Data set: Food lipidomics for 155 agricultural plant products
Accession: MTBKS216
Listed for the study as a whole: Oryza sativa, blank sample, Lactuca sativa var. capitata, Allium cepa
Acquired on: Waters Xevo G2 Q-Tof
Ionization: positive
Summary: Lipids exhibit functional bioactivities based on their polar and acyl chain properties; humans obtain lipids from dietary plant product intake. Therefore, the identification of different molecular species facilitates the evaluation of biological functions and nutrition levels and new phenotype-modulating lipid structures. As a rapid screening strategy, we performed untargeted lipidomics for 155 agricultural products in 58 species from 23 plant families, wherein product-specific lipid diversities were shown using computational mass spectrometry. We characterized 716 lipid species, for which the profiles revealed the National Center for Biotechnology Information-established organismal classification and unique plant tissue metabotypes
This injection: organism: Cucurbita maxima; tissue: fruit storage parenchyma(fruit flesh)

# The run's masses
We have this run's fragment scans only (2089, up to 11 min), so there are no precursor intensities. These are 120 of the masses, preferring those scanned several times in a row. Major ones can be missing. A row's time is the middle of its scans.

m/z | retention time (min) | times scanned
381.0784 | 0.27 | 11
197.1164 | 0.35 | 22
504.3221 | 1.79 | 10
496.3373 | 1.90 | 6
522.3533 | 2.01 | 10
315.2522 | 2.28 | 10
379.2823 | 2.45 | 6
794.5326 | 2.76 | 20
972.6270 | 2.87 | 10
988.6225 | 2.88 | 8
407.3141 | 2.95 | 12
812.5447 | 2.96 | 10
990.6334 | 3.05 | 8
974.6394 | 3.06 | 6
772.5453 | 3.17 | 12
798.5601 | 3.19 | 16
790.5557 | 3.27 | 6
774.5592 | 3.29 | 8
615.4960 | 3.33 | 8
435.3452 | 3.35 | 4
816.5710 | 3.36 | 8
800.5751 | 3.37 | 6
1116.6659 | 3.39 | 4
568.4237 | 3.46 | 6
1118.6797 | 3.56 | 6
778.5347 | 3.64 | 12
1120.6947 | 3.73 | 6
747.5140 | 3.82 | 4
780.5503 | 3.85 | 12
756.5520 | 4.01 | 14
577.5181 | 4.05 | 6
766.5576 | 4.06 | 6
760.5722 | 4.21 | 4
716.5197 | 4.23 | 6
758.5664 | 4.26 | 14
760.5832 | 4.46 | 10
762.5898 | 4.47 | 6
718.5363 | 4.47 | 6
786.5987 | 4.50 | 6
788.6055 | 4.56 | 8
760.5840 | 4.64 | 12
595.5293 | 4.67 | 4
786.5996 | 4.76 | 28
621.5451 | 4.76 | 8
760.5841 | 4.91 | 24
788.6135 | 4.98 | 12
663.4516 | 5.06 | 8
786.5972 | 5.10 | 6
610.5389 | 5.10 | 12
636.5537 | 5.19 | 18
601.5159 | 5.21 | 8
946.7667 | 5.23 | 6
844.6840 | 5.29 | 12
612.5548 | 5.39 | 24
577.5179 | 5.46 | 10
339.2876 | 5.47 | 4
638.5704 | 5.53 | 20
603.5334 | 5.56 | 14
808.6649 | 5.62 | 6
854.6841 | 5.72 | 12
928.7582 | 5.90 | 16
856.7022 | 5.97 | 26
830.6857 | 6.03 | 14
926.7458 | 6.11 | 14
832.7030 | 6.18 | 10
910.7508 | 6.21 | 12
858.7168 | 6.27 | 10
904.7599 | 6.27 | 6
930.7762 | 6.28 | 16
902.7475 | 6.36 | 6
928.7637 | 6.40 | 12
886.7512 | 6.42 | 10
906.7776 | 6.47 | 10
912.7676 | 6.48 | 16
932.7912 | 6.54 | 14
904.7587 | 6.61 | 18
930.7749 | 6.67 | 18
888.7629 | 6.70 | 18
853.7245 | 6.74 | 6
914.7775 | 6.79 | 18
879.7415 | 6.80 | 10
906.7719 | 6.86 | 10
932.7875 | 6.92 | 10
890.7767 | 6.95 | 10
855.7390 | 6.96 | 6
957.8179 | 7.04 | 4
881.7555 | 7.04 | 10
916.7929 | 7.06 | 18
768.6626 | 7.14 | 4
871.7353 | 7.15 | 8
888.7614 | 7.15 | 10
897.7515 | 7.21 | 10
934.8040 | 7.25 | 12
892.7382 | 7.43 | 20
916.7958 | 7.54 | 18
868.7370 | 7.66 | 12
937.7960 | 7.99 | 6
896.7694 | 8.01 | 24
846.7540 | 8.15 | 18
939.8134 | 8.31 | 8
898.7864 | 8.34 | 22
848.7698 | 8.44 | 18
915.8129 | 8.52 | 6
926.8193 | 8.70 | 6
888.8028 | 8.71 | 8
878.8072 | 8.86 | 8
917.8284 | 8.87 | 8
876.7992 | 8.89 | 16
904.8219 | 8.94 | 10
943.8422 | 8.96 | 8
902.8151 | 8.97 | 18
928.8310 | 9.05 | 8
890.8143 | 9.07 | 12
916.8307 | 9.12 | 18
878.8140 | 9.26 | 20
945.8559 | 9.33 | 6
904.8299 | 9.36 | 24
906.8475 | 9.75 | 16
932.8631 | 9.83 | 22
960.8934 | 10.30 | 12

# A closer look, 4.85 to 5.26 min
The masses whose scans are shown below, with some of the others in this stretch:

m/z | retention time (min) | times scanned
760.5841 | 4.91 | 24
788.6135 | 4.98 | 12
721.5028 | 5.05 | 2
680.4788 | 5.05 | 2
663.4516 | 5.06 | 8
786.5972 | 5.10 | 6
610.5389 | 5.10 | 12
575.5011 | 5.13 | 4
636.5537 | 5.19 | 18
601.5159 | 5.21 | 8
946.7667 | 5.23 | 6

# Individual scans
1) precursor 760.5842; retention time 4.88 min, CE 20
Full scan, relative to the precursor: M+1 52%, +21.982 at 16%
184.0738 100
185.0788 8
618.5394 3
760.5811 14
Level 3: PC 34:1 | C42H82NO8P | [M+H]+.
Annotated peaks: 184.0738 = C5H15NO4P+ | 760.5811 = precursor

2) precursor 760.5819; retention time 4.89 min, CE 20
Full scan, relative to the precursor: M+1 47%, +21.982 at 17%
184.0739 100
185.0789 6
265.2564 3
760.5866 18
Lipid: PC 34:1 (C42H82NO8P, [M+H]+). Only the total of carbons and double bonds is known.
Annotated peaks: 184.0739 = C5H15NO4P+ | 760.5866 = precursor

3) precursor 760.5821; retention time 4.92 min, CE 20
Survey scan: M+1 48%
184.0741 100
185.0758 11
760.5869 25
C42H83NO8P+; most likely C42H82NO8P as [M+H]+. No structure assigned. Likely class: Glycerophospholipids.
Annotated peaks: 184.0741 = C5H15NO4P+ | 760.5869 = precursor

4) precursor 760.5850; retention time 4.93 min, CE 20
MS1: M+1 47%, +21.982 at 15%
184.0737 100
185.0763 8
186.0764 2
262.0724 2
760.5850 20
PC 34:1, C42H82NO8P, [M+H]+; phosphatidylcholine by its class-specific fragments.
Annotated peaks: 184.0737 = C5H15NO4P+ | 760.5850 = precursor

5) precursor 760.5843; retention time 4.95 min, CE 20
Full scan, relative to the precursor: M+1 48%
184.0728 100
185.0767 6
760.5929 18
C42H83NO8P+; most likely C42H82NO8P as [M+H]+. No structure assigned. Likely class: Glycerophospholipids.
Annotated peaks: 184.0728 = C5H15NO4P+ | 760.5929 = precursor

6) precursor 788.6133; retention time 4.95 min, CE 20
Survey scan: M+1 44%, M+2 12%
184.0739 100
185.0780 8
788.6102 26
Lipid: PC 36:1 (C44H86NO8P, [M+H]+).
Annotated peaks: 184.0739 = C5H15NO4P+ | 788.6102 = precursor

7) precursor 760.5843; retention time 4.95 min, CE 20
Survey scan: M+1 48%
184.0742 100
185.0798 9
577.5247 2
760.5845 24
Level 3: PC 34:1 | C42H82NO8P | [M+H]+. Only the total of carbons and double bonds is known.
Annotated peaks: 184.0742 = C5H15NO4P+ | 760.5845 = precursor

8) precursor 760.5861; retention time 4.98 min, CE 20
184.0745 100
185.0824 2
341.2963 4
Lipid: PC 34:1 (C42H82NO8P, [M+H]+).

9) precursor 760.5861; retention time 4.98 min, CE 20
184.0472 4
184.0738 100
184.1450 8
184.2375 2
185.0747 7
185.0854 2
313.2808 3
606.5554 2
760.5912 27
phosphatidylcholine; PC 34:1; C42H82NO8P; [M+H]+.
Annotated peaks: 184.0738 = C5H15NO4P+ | 760.5912 = precursor

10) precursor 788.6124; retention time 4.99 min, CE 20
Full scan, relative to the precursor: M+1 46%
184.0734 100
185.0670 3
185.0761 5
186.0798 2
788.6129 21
Fragments are those of a phosphatidylcholine. Mass fits PC 36:1, C44H86NO8P, as [M+H]+.
Annotated peaks: 184.0734 = C5H15NO4P+ | 788.6129 = precursor

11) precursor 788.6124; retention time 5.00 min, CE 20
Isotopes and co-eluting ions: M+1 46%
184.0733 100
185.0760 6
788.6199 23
Fragments are those of a phosphatidylcholine. Mass fits PC 36:1, C44H86NO8P, as [M+H]+. Only the total of carbons and double bonds is known.
Annotated peaks: 184.0733 = C5H15NO4P+ | 788.6199 = precursor

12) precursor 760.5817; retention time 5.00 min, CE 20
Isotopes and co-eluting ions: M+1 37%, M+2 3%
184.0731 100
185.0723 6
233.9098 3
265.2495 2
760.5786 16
PC 34:1, C42H82NO8P, [M+H]+; phosphatidylcholine by its class-specific fragments. Sum composition; the individual chains are not resolved.
Annotated peaks: 184.0731 = C5H15NO4P+ | 760.5786 = precursor

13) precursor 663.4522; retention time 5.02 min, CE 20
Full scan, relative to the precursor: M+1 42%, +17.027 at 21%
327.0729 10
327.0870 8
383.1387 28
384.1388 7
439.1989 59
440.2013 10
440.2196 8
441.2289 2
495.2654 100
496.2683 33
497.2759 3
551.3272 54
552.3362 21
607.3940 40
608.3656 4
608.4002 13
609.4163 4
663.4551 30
Tris(2,4-di-tert-butylphenyl)phosphate, C42H63O4P, [M+H]+, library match (level 2). SMILES CC(C)(C)c1ccc(OP(=O)(Oc2ccc(C(C)(C)C)cc2C(C)(C)C)Oc2ccc(C(C)(C)C)cc2C(C)(C)C)c(C(C)(C)C)c1. Belongs to Organic acids and derivatives / Organic phosphoric acids and derivatives.
Annotated peaks: 383.1387 = C22H24O4P+ | 495.2654 = C30H40O4P+ | 551.3272 = C34H48O4P+ | 552.3362 = C34H49O4P+• | 607.3940 = C38H56O4P+ loss of C4H8 | 663.4551 = precursor

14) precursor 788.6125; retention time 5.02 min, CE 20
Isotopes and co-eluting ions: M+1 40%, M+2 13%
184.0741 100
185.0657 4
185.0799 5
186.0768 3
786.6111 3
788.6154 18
[M+H]+ of PC 36:1, C44H86NO8P (rule-based lipid annotation). Sum composition; the individual chains are not resolved.
Annotated peaks: 184.0741 = C5H15NO4P+

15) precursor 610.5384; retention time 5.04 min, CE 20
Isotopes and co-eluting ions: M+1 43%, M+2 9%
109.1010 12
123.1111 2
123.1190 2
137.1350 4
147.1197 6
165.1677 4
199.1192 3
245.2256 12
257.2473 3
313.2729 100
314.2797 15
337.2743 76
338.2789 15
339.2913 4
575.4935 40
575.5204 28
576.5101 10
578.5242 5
The ion is C37H72NO5+. Likely class: Glycerolipids.
Annotated peaks: 109.1010 = C8H13+ | 245.2256 = C18H29+ | 313.2729 = C19H37O3+ | 337.2743 = C21H37O3+ | 339.2913 = C21H39O3+ | 576.5101 = C37H68O4+•

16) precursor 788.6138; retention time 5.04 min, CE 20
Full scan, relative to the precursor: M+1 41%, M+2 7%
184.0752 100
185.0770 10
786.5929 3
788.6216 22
Fragments are those of a phosphatidylcholine. Mass fits PC 36:1, C44H86NO8P, as [M+H]+. Only the total of carbons and double bonds is known.
Annotated peaks: 184.0752 = C12H10NO+ | 788.6216 = precursor

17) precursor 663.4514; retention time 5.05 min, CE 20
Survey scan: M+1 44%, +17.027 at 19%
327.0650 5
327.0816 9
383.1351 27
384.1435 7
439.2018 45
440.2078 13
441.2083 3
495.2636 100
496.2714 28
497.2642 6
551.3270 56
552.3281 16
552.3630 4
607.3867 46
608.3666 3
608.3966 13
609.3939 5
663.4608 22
Tris(2,4-di-tert-butylphenyl)phosphate, C42H63O4P, [M+H]+, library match (level 2). SMILES CC(C)(C)c1ccc(OP(=O)(Oc2ccc(C(C)(C)C)cc2C(C)(C)C)Oc2ccc(C(C)(C)C)cc2C(C)(C)C)c(C(C)(C)C)c1.
Annotated peaks: 439.2018 = C26H32O4P+ | 495.2636 = C30H40O4P+ | 496.2714 = C30H41O4P+• | 551.3270 = C34H48O4P+ | 608.3966 = C38H57O4P+• | 663.4608 = precursor

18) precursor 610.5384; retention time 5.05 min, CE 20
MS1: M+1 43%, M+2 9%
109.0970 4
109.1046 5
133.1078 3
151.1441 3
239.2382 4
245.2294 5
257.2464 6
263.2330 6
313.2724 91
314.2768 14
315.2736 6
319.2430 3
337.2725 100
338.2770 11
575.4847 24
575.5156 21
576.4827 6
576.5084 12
C37H72NO5+; most likely C37H68O5 as [M+NH4]+. No structure assigned. Likely class: Glycerolipids.
Annotated peaks: 239.2382 = C16H31O+ | 257.2464 = C16H33O2+ | 313.2724 = C19H37O3+ | 337.2725 = C21H37O3+ | 576.5084 = C37H68O4+•

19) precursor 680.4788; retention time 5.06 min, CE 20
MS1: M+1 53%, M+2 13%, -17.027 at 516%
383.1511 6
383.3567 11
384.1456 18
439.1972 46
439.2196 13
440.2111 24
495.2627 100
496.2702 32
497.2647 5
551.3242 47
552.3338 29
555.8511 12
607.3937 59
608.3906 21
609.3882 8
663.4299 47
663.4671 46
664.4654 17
Comes out with scan 13, and the two masses fit one molecule, C42H63O4P, as [M+H]+ there and [M+NH4]+ here. So this ion is probably C42H67NO4P+.
Annotated peaks: 383.3567 = C27H45N+• | 440.2111 = C26H33O4P+• | 495.2627 = C30H40O4P+ | 552.3338 = C34H49O4P+• | 607.3937 = C38H56O4P+ loss of C4H11N | 608.3906 = C37H55NO4P+ loss of C5H12 | 664.4654 = C42H65O4P+•

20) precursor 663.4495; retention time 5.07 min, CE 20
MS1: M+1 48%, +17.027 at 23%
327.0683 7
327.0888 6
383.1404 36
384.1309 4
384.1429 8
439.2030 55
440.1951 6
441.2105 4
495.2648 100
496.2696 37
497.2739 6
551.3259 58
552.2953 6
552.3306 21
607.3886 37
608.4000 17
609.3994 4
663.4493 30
Level 2: Tris(2,4-di-tert-butylphenyl)phosphate | C42H63O4P | [M+H]+ | CC(C)(C)c1ccc(OP(=O)(Oc2ccc(C(C)(C)C)cc2C(C)(C)C)Oc2ccc(C(C)(C)C)cc2C(C)(C)C)c(C(C)(C)C)c1 A positional isomer or stereoisomer could give the same spectrum.
Annotated peaks: 383.1404 = C22H24O4P+ | 439.2030 = C26H32O4P+ | 495.2648 = C30H40O4P+ | 551.3259 = C34H48O4P+ | 607.3886 = C38H56O4P+ loss of C4H8 | 608.4000 = C38H57O4P+• | 663.4493 = precursor

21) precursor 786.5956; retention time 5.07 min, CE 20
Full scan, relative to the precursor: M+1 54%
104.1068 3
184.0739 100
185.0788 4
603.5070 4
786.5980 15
PC 36:2, C44H84NO8P, [M+H]+; phosphatidylcholine by its class-specific fragments. Only the total of carbons and double bonds is known.
Annotated peaks: 184.0739 = C5H15NO4P+ | 786.5980 = precursor

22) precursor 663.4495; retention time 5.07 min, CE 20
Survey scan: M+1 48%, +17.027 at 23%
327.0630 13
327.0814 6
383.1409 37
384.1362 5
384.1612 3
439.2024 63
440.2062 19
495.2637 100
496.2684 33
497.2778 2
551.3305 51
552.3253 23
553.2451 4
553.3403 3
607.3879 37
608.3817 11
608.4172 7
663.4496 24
Neutral formula C42H63O4P ([M+H]+); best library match Tris(2,4-di-tert-butylphenyl)phosphate, SMILES CC(C)(C)c1ccc(OP(=O)(Oc2ccc(C(C)(C)C)cc2C(C)(C)C)Oc2ccc(C(C)(C)C)cc2C(C)(C)C)c(C(C)(C)C)c1. (Organic phosphoric acids and derivatives).
Annotated peaks: 383.1409 = C22H24O4P+ | 439.2024 = C26H32O4P+ | 495.2637 = C30H40O4P+ | 551.3305 = C34H48O4P+ | 553.3403 = C34H50O4P+ | 607.3879 = C38H56O4P+ loss of C4H8 | 663.4496 = precursor

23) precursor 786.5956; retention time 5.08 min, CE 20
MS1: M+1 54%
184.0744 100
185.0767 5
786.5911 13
phosphatidylcholine; PC 36:2; C44H84NO8P; [M+H]+. Only the total of carbons and double bonds is known.
Annotated peaks: 184.0744 = C5H15NO4P+

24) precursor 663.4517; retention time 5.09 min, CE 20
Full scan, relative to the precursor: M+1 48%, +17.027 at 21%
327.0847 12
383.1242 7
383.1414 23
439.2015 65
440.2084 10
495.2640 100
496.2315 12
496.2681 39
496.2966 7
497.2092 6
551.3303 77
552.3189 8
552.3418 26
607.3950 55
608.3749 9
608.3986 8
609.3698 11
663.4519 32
Putatively Tris(2,4-di-tert-butylphenyl)phosphate (C42H63O4P, [M+H]+): CC(C)(C)c1ccc(OP(=O)(Oc2ccc(C(C)(C)C)cc2C(C)(C)C)Oc2ccc(C(C)(C)C)cc2C(C)(C)C)c(C(C)(C)C)c1. (Organic acids and derivatives / Organic phosphoric acids and derivatives).
Annotated peaks: 383.1414 = C22H24O4P+ | 439.2015 = C26H32O4P+ | 440.2084 = C26H33O4P+• | 495.2640 = C30H40O4P+ | 551.3303 = C34H48O4P+ | 607.3950 = C38H56O4P+ loss of C4H8 | 663.4519 = precursor

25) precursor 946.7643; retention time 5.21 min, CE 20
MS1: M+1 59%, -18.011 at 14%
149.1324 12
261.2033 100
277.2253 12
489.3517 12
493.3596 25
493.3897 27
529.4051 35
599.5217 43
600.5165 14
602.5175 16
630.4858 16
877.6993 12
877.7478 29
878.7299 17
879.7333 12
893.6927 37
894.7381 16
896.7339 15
Fragments with one fitting formula: 149.1324 C11H17+. Formula: undetermined. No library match.

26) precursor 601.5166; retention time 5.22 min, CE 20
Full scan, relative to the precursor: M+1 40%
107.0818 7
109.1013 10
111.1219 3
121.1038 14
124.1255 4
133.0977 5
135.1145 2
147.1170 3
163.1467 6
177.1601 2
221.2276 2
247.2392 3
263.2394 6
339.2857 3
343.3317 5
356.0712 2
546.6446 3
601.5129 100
Fragments with one fitting formula: 147.1170 C11H15+, 109.1013 C8H13+. Formula: undetermined. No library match.

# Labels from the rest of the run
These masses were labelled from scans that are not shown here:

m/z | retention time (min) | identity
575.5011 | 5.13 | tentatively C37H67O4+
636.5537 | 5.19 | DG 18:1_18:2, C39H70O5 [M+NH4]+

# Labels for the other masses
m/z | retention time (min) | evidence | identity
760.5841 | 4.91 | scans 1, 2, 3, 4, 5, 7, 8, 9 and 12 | PC 34:1, C42H82NO8P [M+H]+
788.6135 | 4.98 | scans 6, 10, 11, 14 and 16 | PC 36:1, C44H86NO8P [M+H]+
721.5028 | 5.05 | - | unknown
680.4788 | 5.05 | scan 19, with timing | probably [M+NH4]+ of the molecule that gives 663.4516 (putatively Tris(2,4-di-tert-butylphenyl)phosphate), usually a lab contaminant
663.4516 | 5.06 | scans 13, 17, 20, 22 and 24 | putatively Tris(2,4-di-tert-butylphenyl)phosphate, C42H63O4P [M+H]+, usually a lab contaminant
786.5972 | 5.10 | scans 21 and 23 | PC 36:2, C44H84NO8P [M+H]+
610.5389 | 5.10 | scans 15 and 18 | probably C37H68O5 [M+NH4]+
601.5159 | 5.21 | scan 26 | unknown
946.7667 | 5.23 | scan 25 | unknown

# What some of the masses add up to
- At 5.06 min, 2 masses probably come from one molecule, putatively Tris(2,4-di-tert-butylphenyl)phosphate (C42H63O4P), usually a lab contaminant: 663.4516 [M+H]+ and 680.4788 [M+NH4]+.